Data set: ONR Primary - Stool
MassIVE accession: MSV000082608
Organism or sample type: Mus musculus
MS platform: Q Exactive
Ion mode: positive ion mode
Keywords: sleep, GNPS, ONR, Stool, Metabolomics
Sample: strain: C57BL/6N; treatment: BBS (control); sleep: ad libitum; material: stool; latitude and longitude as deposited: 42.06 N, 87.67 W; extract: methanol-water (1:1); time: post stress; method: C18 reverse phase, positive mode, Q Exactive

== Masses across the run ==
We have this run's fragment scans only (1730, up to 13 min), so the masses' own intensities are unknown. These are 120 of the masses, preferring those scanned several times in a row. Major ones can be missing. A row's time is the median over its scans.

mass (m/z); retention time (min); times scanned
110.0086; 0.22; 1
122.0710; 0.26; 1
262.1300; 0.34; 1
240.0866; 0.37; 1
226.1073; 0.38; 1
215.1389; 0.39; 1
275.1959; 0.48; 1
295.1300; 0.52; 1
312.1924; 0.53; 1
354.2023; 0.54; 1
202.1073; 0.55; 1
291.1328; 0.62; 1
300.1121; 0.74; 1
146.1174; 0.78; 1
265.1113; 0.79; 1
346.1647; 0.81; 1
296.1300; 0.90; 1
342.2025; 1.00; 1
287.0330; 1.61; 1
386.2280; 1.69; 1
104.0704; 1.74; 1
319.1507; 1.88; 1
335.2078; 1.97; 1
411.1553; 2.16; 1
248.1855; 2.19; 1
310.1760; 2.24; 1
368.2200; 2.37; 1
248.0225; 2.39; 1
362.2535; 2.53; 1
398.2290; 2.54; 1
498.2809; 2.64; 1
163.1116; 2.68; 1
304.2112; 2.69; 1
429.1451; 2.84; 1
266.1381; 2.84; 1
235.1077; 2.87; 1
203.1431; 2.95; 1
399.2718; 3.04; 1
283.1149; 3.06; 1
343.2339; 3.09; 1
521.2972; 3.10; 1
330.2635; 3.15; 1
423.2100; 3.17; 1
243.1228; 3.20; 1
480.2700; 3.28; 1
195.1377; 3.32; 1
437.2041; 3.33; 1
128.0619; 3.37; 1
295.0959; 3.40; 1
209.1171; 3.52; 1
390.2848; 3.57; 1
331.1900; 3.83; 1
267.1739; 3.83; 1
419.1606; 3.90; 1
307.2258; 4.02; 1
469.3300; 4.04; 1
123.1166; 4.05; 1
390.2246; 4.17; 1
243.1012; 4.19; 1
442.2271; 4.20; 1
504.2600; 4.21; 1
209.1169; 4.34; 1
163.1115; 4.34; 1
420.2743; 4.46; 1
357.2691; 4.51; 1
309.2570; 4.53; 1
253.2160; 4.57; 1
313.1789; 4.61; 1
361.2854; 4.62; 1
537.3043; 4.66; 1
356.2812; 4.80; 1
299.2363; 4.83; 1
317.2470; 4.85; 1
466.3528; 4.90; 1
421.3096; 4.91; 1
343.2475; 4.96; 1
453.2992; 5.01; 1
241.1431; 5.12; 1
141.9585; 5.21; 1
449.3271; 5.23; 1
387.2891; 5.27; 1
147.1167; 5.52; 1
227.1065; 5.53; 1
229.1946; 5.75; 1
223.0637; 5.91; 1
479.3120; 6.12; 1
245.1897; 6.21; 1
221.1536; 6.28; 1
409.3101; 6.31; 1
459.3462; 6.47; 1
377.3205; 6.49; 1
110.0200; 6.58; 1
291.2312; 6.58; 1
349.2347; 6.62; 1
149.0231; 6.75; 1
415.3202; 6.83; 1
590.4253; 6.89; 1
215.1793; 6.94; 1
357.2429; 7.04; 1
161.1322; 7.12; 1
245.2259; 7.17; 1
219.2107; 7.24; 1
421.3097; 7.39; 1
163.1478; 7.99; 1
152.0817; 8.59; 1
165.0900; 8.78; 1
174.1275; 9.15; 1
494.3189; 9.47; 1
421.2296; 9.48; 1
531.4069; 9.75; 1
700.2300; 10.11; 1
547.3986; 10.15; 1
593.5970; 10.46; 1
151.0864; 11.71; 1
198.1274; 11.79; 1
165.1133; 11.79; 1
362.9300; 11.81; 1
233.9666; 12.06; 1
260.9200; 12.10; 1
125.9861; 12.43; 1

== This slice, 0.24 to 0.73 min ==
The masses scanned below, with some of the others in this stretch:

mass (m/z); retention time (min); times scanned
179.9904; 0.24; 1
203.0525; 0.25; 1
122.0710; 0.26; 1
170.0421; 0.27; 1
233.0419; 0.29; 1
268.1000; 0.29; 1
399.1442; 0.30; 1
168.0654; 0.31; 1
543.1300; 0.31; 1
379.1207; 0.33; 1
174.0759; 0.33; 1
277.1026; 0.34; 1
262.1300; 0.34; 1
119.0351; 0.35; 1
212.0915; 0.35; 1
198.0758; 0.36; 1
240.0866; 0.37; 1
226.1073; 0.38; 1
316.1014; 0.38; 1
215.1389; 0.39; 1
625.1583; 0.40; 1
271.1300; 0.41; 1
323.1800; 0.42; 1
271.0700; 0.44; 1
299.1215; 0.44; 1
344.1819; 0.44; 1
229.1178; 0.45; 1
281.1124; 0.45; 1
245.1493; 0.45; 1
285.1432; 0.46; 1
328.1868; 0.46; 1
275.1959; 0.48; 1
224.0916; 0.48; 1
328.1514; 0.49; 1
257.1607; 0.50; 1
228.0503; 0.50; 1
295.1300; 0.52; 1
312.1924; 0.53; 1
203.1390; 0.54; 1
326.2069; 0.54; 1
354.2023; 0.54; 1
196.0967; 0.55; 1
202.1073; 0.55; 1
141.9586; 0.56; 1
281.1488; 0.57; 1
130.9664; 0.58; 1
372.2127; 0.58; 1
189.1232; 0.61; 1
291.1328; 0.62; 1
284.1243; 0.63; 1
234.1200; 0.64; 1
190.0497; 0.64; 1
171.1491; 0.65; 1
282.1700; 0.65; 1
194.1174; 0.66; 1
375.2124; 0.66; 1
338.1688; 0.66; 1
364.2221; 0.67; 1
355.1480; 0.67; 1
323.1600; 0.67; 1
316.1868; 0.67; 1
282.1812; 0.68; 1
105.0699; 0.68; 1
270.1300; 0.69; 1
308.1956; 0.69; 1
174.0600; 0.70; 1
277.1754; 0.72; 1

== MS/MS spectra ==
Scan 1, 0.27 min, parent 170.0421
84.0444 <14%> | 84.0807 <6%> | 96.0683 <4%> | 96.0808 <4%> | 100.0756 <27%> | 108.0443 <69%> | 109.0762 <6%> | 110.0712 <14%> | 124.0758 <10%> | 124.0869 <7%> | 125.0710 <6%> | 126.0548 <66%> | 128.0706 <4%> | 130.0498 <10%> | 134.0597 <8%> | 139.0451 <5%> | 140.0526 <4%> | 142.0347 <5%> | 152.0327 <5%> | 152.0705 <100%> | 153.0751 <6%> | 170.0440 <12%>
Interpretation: Tentative composition C5H9NNaO4+.

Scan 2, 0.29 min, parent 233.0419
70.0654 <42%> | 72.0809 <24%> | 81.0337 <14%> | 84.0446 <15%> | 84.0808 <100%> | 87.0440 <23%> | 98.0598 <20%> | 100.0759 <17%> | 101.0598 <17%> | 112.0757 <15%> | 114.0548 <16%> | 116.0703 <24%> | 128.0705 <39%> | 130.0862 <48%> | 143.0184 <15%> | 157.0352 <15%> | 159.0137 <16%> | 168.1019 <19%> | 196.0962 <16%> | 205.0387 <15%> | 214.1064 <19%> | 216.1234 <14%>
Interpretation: Fragments with one fitting formula: 128.0705 C6H10NO2+, 116.0703 C5H10NO2+, 114.0548 C5H8NO2+, 100.0759 C5H10NO+, 98.0598 C5H8NO+, 87.0440 C4H7O2+, 84.0808 C5H10N+, 84.0446 C4H6NO+, 81.0337 C5H5O+, 72.0809 C4H10N+, 70.0654 C4H8N+. Commonly read as 84.0808 (lysine or pipecolate immonium), 70.0654 (proline immonium), though other structures fit.

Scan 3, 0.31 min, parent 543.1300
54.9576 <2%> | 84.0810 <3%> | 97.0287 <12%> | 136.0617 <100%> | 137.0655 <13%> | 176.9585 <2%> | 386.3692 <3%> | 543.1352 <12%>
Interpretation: Tentative composition C21H28NaO15+. A better scan would help confirm this. Some main peaks are unassigned, so the spectrum may be mixed.

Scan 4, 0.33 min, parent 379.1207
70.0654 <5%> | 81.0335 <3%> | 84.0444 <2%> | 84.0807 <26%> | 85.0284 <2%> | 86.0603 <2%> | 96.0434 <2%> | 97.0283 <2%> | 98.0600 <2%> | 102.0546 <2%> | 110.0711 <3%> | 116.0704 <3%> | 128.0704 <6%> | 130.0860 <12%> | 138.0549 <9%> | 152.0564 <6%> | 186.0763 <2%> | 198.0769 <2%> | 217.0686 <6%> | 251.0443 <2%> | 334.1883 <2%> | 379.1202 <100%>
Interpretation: Precursor loses C6H10O5 to 217.0686. Fragments with one fitting formula: 138.0549 C7H8NO2+, 130.0860 C6H12NO2+, 128.0704 C6H10NO2+, 116.0704 C5H10NO2+, 110.0711 C5H8N3+, 102.0546 C4H8NO2+, 98.0600 C5H8NO+, 97.0283 C5H5O2+, 86.0603 C4H8NO+, 85.0284 C4H5O2+, 84.0807 C5H10N+, 84.0444 C4H6NO+, 81.0335 C5H5O+, 70.0654 C4H8N+. Commonly read as 84.0807 (lysine or pipecolate immonium), 70.0654 (proline immonium), though other structures fit.

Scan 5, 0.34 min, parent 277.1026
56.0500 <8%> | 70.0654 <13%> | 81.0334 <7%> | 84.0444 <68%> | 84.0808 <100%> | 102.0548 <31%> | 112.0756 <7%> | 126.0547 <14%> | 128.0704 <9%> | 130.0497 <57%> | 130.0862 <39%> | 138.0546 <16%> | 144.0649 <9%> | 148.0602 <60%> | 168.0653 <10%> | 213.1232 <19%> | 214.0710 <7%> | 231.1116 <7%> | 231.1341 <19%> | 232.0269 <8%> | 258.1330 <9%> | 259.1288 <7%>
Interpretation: [M+H]+ of C10H16N2O7; best candidate, uncertain: .gamma.-Glutamyl-L-glutamic Acid, NC(CCC(=O)NC(CCC(=O)O)C(=O)O)C(=O)O. Confidence 0.53.
Chance of each structure for C10H16N2O7 [M+H]+:
- 53% .gamma.-Glutamyl-L-glutamic Acid, NC(CCC(=O)NC(CCC(=O)O)C(=O)O)C(=O)O
- 9% Glu-glu, NC(CCC(=O)O)C(=O)NC(CCC(=O)O)C(=O)O
- 38% none of these
Fragment ions:
- 214.0710: C9H12NO5+ loss of CH5NO2
- 168.0653: C8H10NO3+
- 148.0602: C5H10NO4+
- 144.0649: C6H10NO3+
- 138.0546: C7H8NO2+
- 130.0862: C6H12NO2+
- 130.0497: C5H8NO3+
- 128.0704: C6H10NO2+
- 126.0547: C6H8NO2+
- 112.0756: C6H10NO+
- 102.0548: C4H8NO2+
- 84.0808: C5H10N+
- 84.0444: C4H6NO+
- 81.0334: C5H5O+
- 70.0654: C4H8N+
- 56.0500: C3H6N+

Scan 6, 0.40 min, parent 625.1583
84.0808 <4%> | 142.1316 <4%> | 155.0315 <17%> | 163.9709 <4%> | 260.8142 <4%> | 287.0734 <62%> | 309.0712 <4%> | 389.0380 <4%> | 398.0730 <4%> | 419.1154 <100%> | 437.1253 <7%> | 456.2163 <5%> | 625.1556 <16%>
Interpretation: C22H34NaO19+; most likely C22H34O19 as [M+Na]+. No structure assigned. Confidence 0.80.
Chance of each structure for C22H34O19 [M+Na]+:
- 46% Ribocitrin, O=C(O)CCC(CC(=O)O)(OC1OC(CO)C(OC2OC(CO)C(O)C2OC2OC(CO)C(O)C2O)C1O)C(=O)O
- 18% O=C(O)CCC(CC(=O)O)(OC1OC(CO)C(OC2OC(CO)C(O)C2O)C1OC1OC(CO)C(O)C1O)C(=O)O
- 36% none of these
Fragment ions:
- 625.1556: precursor
- 437.1253: C15H26NaO13+
- 419.1154: C15H24NaO12+
- 287.0734: C10H16NaO8+
- 155.0315: C5H8NaO4+

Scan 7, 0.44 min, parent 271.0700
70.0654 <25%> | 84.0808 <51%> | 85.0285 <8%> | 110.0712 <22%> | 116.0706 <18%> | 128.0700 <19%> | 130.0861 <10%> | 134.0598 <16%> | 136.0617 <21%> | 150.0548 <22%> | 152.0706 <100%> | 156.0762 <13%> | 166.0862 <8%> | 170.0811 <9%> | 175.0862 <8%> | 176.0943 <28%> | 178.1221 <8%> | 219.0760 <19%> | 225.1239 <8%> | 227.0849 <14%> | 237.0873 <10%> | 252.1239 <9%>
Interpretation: Fragments with one fitting formula: 156.0762 C6H10N3O2+, 152.0706 C8H10NO2+, 136.0617 C5H6N5+, 130.0861 C6H12NO2+, 116.0706 C5H10NO2+, 110.0712 C5H8N3+, 85.0285 C4H5O2+, 84.0808 C5H10N+, 70.0654 C4H8N+. Commonly read as 136.0617 (protonated adenine), 110.0712 (histidine immonium), 84.0808 (lysine or pipecolate immonium), though other structures fit. Formula candidates: C9H12ClN6O2+, score 0.19.

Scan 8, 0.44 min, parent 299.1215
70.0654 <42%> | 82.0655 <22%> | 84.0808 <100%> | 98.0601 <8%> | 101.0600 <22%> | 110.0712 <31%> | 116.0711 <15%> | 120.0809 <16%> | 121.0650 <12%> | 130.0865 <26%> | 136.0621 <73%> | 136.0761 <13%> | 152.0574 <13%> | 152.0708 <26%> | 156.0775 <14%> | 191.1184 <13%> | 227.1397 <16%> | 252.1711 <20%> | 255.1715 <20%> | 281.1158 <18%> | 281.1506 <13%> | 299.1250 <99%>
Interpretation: Fragments with one fitting formula: 136.0761 C8H10NO+, 130.0865 C6H12NO2+, 121.0650 C8H9O+, 120.0809 C8H10N+, 116.0711 C5H10NO2+, 110.0712 C5H8N3+, 101.0600 C5H9O2+, 98.0601 C5H8NO+, 84.0808 C5H10N+, 82.0655 C5H8N+, 70.0654 C4H8N+. Commonly read as 120.0809 (phenylalanine immonium), 110.0712 (histidine immonium), 84.0808 (lysine or pipecolate immonium), though other structures fit.

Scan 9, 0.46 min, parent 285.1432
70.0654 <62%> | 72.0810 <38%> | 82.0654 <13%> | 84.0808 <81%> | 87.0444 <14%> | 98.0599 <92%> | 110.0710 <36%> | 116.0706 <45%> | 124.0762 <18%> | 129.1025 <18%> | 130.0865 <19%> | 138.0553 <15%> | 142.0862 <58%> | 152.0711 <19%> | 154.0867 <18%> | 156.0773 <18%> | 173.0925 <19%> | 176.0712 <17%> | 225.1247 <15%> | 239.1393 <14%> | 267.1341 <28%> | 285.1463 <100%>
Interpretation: Precursor loses H2O to 267.1341, C8H13NO5 to 82.0654. Formula candidates: C13H21N2O5+, score 0.86. If right, neutral C13H20N2O5, [M+H]+. If C13H21N2O5+: fragment formulas: 267.1341 C13H19N2O4+, 239.1393 C12H19N2O3+, 176.0712 C10H10NO2+, 173.0925 C7H13N2O3+, 154.0867 C8H12NO2+, 152.0711 C8H10NO2+, 142.0862 C7H12NO2+, 138.0553 C7H8NO2+, 130.0865 C6H12NO2+, 129.1025 C6H13N2O+, 124.0762 C7H10NO+, 116.0706 C5H10NO2+, 98.0599 C5H8NO+, 87.0444 C4H7O2+, 84.0808 C5H10N+, 82.0654 C5H8N+, 72.0810 C4H10N+, 70.0654 C4H8N+.

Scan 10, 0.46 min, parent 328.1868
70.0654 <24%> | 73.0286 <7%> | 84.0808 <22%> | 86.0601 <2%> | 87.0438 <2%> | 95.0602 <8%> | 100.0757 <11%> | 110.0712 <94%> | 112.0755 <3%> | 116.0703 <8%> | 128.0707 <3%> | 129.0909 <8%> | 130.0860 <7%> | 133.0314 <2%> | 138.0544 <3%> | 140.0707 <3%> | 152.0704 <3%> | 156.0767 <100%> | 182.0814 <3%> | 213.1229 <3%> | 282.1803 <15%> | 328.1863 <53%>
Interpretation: Tentative composition C15H26N3O5+. Confidence 0.66.
Fragment ions:
- 328.1863: precursor
- 282.1803: C14H24N3O3+ loss of CH2O2
- 156.0767: C6H10N3O2+
- 130.0860: C6H12NO2+
- 129.0909: C7H13O2+
- 116.0703: C5H10NO2+
- 110.0712: C5H8N3+
- 100.0757: C5H10NO+
- 95.0602: C5H7N2+
- 84.0808: C5H10N+
- 73.0286: C3H5O2+
- 70.0654: C4H8N+

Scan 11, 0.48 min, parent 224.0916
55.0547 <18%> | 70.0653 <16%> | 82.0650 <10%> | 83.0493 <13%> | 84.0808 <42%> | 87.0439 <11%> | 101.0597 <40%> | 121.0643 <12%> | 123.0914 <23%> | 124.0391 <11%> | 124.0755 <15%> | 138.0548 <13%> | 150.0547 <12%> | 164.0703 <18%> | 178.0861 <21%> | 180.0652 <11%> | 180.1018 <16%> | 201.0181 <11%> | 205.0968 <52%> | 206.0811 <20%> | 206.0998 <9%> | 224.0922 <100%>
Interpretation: Tentative composition C11H14NO4+. Confidence 0.53.
Chance of each structure for C11H14NO4 [M]+:
- 17% O=C(O)CCCC[n+]1cccc(C(=O)O)c1 (in silico)
- 83% none of these
Fragment ions:
- 224.0922: precursor
- 206.0811: C11H12NO3+ loss of H2O
- 180.1018: C10H14NO2+ loss of CO2
- 180.0652: C9H10NO3+ loss of C2H4O
- 178.0861: C10H12NO2+ loss of CH2O2
- 164.0703: C9H10NO2+ loss of C2H4O2
- 150.0547: C8H8NO2+ loss of C3H6O2
- 138.0548: C7H8NO2+ loss of C4H6O2
- 124.0755: C7H10NO+
- 124.0391: C6H6NO2+
- 121.0643: C8H9O+
- 101.0597: C5H9O2+
- 87.0439: C4H7O2+
- 84.0808: C5H10N+
- 83.0493: C5H7O+
- 82.0650: C5H8N+
- 70.0653: C4H8N+
- 55.0547: C4H7+

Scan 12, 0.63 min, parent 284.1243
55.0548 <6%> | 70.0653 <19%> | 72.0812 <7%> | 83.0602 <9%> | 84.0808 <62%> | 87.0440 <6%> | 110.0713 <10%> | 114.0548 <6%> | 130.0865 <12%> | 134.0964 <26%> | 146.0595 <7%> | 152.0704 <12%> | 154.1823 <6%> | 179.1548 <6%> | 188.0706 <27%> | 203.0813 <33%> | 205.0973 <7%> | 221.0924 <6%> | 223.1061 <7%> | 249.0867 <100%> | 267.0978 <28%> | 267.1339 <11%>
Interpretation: Tentative composition C12H18N3O5+. Confidence 0.87.
Fragment ions:
- 267.0978: C12H15N2O5+ loss of NH3
- 249.0867: C12H13N2O4+ loss of H2O + NH3
- 221.0924: C11H13N2O3+ loss of CH5NO2
- 205.0973: C11H13N2O2+ loss of CH5NO3
- 203.0813: C11H11N2O2+
- 188.0706: C11H10NO2+
- 152.0704: C8H10NO2+
- 146.0595: C9H8NO+
- 134.0964: C9H12N+
- 130.0865: C6H12NO2+
- 114.0548: C5H8NO2+
- 110.0713: C5H8N3+
- 87.0440: C4H7O2+
- 84.0808: C5H10N+
- 83.0602: C4H7N2+
- 72.0812: C4H10N+
- 70.0653: C4H8N+
- 55.0548: C4H7+

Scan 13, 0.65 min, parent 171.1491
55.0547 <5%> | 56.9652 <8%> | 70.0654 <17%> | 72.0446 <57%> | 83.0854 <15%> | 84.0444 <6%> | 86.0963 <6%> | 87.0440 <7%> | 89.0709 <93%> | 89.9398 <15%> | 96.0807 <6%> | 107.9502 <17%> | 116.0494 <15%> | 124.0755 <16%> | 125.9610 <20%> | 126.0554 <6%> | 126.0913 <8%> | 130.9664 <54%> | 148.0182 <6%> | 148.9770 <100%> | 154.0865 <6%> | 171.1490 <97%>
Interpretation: Tentative composition C9H19N2O+.

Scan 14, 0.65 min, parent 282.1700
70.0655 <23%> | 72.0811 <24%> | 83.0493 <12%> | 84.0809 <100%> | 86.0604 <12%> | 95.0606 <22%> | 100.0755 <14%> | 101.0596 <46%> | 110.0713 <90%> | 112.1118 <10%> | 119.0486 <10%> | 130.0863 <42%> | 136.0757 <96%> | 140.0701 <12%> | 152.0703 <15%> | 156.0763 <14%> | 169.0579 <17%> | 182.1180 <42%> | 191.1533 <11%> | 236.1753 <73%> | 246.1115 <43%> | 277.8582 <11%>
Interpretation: Fragments with one fitting formula: 152.0703 C8H10NO2+, 136.0757 C8H10NO+, 130.0863 C6H12NO2+, 112.1118 C7H14N+, 110.0713 C5H8N3+, 101.0596 C5H9O2+, 100.0755 C5H10NO+, 95.0606 C5H7N2+, 86.0604 C4H8NO+, 84.0809 C5H10N+, 83.0493 C5H7O+, 72.0811 C4H10N+, 70.0655 C4H8N+. Commonly read as 136.0757 (tyrosine immonium), 110.0713 (histidine immonium), 84.0809 (lysine or pipecolate immonium), though other structures fit.

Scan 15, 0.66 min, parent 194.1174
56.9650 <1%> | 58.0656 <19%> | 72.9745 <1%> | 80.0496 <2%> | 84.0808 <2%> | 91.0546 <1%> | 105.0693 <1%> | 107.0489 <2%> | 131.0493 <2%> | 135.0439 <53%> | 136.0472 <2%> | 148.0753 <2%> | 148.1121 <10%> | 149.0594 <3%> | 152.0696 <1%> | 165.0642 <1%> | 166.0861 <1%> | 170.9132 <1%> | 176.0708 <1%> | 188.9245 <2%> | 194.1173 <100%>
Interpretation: Tentatively (4-carboxyphenyl)methyl-trimethylazanium, C[N+](C)(C)Cc1ccc(C(=O)O)cc1 or a related isomer (C11H16NO2, [M]+). Confidence 0.52.
Chance of each structure for C11H16NO2 [M]+:
- 48% (4-carboxyphenyl)methyl-trimethylazanium, C[N+](C)(C)Cc1ccc(C(=O)O)cc1
- 6% (3-carboxyphenyl)methyl-trimethylazanium, C[N+](C)(C)Cc1cccc(C(=O)O)c1
- 46% none of these
Fragment ions:
- 194.1173: precursor
- 149.0594: C9H9O2+ loss of C2H7N
- 148.1121: C10H14N+ loss of CH2O2
- 135.0439: C8H7O2+ loss of C3H9N
- 107.0489: C7H7O+ loss of C4H9NO
- 58.0656: C3H8N+

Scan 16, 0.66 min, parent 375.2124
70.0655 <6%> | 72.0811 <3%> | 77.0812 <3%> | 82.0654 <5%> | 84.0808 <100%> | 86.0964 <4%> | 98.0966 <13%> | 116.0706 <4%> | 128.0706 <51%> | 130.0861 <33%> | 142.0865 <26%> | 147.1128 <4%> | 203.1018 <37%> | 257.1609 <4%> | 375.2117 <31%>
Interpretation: Formula candidates: C17H31N2O7+, score 0.84. If right, neutral C17H30N2O7, [M+H]+. If C17H31N2O7+: fragment formulas: 203.1018 C8H15N2O4+, 142.0865 C7H12NO2+, 130.0861 C6H12NO2+, 128.0706 C6H10NO2+, 116.0706 C5H10NO2+, 98.0966 C6H12N+, 86.0964 C5H12N+, 84.0808 C5H10N+, 82.0654 C5H8N+, 70.0655 C4H8N+.

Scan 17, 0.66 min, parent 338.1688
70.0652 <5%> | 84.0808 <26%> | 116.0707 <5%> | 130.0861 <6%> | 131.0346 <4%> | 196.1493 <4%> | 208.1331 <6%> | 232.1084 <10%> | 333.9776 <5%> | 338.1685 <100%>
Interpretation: Tentative composition C14H25N3NaO5+. Another ion of the same compound would help confirm this. Confidence 0.67.
Fragment ions:
- 338.1685: precursor
- 232.1084: C12H14N3O2+
- 208.1331: C12H18NO2+
- 131.0346: C5H7O4+
- 130.0861: C6H12NO2+
- 116.0707: C5H10NO2+
- 84.0808: C5H10N+
- 70.0652: C4H8N+

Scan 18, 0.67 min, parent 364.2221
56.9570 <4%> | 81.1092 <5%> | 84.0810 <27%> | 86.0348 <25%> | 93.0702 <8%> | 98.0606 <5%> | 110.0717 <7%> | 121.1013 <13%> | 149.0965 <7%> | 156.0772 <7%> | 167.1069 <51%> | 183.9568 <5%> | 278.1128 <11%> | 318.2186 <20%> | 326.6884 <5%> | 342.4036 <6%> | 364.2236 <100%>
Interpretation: Tentative composition C19H30N3O4+. A better scan would help confirm this. Confidence 0.71.
Fragment ions:
- 364.2236: precursor
- 318.2186: C18H28N3O2+ loss of CH2O2
- 278.1128: C13H16N3O4+ loss of C6H14
- 167.1069: C10H15O2+
- 156.0772: C6H10N3O2+
- 149.0965: C10H13O+
- 121.1013: C9H13+
- 110.0717: C5H8N3+
- 98.0606: C5H8NO+
- 93.0702: C7H9+
- 84.0810: C5H10N+

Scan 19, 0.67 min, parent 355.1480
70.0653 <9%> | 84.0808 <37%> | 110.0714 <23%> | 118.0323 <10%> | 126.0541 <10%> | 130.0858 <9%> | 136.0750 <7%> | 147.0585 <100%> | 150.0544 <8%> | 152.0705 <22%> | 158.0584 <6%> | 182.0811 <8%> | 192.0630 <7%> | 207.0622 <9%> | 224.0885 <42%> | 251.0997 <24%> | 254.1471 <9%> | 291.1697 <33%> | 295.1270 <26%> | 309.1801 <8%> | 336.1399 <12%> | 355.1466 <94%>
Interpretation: Precursor loses C2H4O2 to 295.1270. Fragments with one fitting formula: 152.0705 C8H10NO2+, 110.0714 C5H8N3+, 84.0808 C5H10N+, 70.0653 C4H8N+. Commonly read as 110.0714 (histidine immonium), 84.0808 (lysine or pipecolate immonium), though other structures fit.

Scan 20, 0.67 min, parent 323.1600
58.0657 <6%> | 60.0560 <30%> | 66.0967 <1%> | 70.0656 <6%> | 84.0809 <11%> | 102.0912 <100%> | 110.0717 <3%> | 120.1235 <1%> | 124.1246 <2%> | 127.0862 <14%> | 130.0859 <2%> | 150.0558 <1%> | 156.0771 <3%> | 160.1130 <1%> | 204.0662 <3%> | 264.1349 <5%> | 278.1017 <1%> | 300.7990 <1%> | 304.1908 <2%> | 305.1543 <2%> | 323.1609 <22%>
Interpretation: Fragments with one fitting formula: 127.0862 C6H11N2O+, 102.0912 C5H12NO+, 84.0809 C5H10N+, 70.0656 C4H8N+, 58.0657 C3H8N+.

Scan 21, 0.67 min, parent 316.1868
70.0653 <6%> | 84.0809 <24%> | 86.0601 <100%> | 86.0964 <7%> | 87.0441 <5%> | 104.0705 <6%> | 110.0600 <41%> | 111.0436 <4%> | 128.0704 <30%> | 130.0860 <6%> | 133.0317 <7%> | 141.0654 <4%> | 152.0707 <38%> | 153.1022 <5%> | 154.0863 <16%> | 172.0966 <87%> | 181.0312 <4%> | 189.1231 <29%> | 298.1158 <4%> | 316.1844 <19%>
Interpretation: Tentative composition C14H26N3O5+. A better scan would help confirm this. Confidence 0.64.
Fragment ions:
- 316.1844: precursor
- 189.1231: C8H17N2O3+
- 172.0966: C8H14NO3+
- 154.0863: C8H12NO2+
- 153.1022: C8H13N2O+
- 152.0707: C8H10NO2+
- 130.0860: C6H12NO2+
- 128.0704: C6H10NO2+
- 111.0436: C6H7O2+
- 110.0600: C6H8NO+
- 104.0705: C4H10NO2+
- 87.0441: C4H7O2+
- 86.0964: C5H12N+
- 86.0601: C4H8NO+
- 84.0809: C5H10N+
- 70.0653: C4H8N+

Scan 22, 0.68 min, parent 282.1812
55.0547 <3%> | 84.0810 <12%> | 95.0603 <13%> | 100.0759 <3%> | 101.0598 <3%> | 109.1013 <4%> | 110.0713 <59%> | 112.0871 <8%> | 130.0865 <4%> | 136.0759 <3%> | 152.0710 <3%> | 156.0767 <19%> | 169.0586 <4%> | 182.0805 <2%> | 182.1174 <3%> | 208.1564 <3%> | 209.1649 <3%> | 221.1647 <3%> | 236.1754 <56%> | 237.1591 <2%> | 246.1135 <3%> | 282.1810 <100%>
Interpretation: Likely 3-(1H-imidazol-5-yl)-2-(octanoylamino)propanoic acid, CCCCCCCC(=O)NC(Cc1cnc[nH]1)C(=O)O or a close isomer (C14H23N3O3, [M+H]+). Confidence 0.79.
Chance of each structure for C14H23N3O3 [M+H]+:
- 21% 3-(1H-imidazol-5-yl)-2-(octanoylamino)propanoic acid, CCCCCCCC(=O)NC(Cc1cnc[nH]1)C(=O)O
- 79% none of these
Fragment ions:
- 282.1810: precursor
- 236.1754: C13H22N3O+ loss of CH2O2
- 221.1647: C13H21N2O+ loss of CH3NO2
- 209.1649: C12H21N2O+ loss of C2H3NO2
- 182.1174: C10H16NO2+
- 156.0767: C6H10N3O2+
- 152.0710: C8H10NO2+
- 136.0759: C8H10NO+
- 130.0865: C6H12NO2+
- 112.0871: C5H10N3+
- 110.0713: C5H8N3+
- 109.1013: C8H13+
- 101.0598: C5H9O2+
- 100.0759: C5H10NO+
- 95.0603: C5H7N2+
- 84.0810: C5H10N+
- 55.0547: C4H7+

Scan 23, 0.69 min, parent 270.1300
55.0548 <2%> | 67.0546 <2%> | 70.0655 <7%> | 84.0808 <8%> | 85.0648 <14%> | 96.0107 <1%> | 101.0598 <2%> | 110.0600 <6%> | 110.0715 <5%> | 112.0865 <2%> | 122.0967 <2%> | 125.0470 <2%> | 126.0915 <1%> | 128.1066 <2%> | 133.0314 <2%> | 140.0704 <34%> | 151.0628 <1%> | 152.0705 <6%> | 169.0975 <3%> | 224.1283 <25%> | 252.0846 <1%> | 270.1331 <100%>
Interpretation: Fragments with one fitting formula: 128.1066 C7H14NO+, 101.0598 C5H9O2+, 85.0648 C5H9O+, 84.0808 C5H10N+, 70.0655 C4H8N+, 55.0548 C4H7+. Commonly read as 84.0808 (lysine or pipecolate immonium), 70.0655 (proline immonium), though other structures fit.

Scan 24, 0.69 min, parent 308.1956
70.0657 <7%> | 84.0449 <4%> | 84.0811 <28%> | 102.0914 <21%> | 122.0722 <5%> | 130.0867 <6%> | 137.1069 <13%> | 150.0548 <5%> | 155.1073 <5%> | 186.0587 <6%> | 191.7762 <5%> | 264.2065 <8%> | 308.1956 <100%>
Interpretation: Tentative composition C16H26N3O3+. A better scan would help confirm this. Confidence 0.74.
Fragment ions:
- 308.1956: precursor
- 264.2065: C15H26N3O+ loss of CO2
- 155.1073: C9H15O2+
- 150.0548: C8H8NO2+
- 137.1069: C8H13N2+
- 130.0867: C6H12NO2+
- 102.0914: C5H12NO+
- 84.0811: C5H10N+
- 84.0449: C4H6NO+
- 70.0657: C4H8N+

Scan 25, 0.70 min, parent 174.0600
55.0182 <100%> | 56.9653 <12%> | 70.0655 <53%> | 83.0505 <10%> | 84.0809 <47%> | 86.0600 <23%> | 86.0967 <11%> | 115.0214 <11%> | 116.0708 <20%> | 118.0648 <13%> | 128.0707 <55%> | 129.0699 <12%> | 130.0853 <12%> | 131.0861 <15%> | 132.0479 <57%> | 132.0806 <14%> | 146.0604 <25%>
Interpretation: Fragments with one fitting formula: 128.0707 C6H10NO2+, 116.0708 C5H10NO2+, 86.0967 C5H12N+, 86.0600 C4H8NO+, 84.0809 C5H10N+, 70.0655 C4H8N+, 55.0182 C3H3O+. Commonly read as 84.0809 (lysine or pipecolate immonium), 70.0655 (proline immonium), though other structures fit.

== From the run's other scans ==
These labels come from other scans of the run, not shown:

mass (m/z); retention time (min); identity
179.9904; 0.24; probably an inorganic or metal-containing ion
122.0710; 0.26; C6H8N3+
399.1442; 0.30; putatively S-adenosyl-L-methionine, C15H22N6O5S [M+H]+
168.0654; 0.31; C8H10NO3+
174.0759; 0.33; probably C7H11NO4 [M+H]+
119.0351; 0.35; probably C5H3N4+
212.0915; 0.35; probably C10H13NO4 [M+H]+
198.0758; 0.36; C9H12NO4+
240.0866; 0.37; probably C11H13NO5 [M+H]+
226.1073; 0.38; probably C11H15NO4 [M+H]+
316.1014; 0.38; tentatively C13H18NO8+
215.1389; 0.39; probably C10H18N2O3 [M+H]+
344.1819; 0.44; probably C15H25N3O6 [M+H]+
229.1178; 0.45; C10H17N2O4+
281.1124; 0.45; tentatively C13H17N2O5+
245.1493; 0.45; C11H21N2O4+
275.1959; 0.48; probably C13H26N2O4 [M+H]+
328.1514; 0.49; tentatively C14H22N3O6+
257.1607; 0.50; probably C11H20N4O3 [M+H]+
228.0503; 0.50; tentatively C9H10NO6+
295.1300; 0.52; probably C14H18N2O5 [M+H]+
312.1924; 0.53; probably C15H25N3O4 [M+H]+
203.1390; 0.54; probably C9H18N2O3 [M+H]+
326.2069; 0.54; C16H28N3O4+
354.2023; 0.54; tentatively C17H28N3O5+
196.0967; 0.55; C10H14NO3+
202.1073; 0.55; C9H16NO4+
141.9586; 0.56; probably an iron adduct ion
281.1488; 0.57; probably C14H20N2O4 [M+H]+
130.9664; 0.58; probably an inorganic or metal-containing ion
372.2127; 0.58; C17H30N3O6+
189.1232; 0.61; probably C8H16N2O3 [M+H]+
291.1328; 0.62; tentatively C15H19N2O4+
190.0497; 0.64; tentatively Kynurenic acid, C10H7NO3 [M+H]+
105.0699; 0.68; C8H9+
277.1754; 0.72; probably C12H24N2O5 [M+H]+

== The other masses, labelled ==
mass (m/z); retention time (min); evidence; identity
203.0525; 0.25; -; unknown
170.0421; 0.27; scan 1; tentatively C5H9NNaO4+
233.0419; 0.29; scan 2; unknown
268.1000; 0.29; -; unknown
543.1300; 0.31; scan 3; tentatively C21H28NaO15+ (the spectrum may be mixed)
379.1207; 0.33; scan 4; unknown
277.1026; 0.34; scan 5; tentatively .gamma.-Glutamyl-L-glutamic Acid, C10H16N2O7 [M+H]+
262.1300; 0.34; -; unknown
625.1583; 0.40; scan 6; probably C22H34O19 [M+Na]+
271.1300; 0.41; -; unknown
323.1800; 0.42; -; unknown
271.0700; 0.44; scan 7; unknown
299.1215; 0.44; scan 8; unknown
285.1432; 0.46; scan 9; unknown
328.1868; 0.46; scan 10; tentatively C15H26N3O5+
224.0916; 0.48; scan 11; tentatively C11H14NO4+
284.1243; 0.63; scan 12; tentatively C12H18N3O5+
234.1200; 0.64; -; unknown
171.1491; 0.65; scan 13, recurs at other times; tentatively C9H19N2O+ (perhaps background, or a peak's tail)
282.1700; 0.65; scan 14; unknown
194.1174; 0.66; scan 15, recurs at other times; tentatively (4-carboxyphenyl)methyl-trimethylazanium or an isomer, C11H16NO2 [M]+, usually a lab contaminant (perhaps background, or a peak's tail)
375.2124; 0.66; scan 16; unknown
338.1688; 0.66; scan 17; tentatively C14H25N3NaO5+
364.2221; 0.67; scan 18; tentatively C19H30N3O4+
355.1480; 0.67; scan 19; unknown
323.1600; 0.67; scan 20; unknown
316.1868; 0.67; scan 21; tentatively C14H26N3O5+
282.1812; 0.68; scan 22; likely 3-(1H-imidazol-5-yl)-2-(octanoylamino)propanoic acid or an isomer, C14H23N3O3 [M+H]+
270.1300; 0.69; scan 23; unknown
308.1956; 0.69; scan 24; tentatively C16H26N3O3+
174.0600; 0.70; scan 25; unknown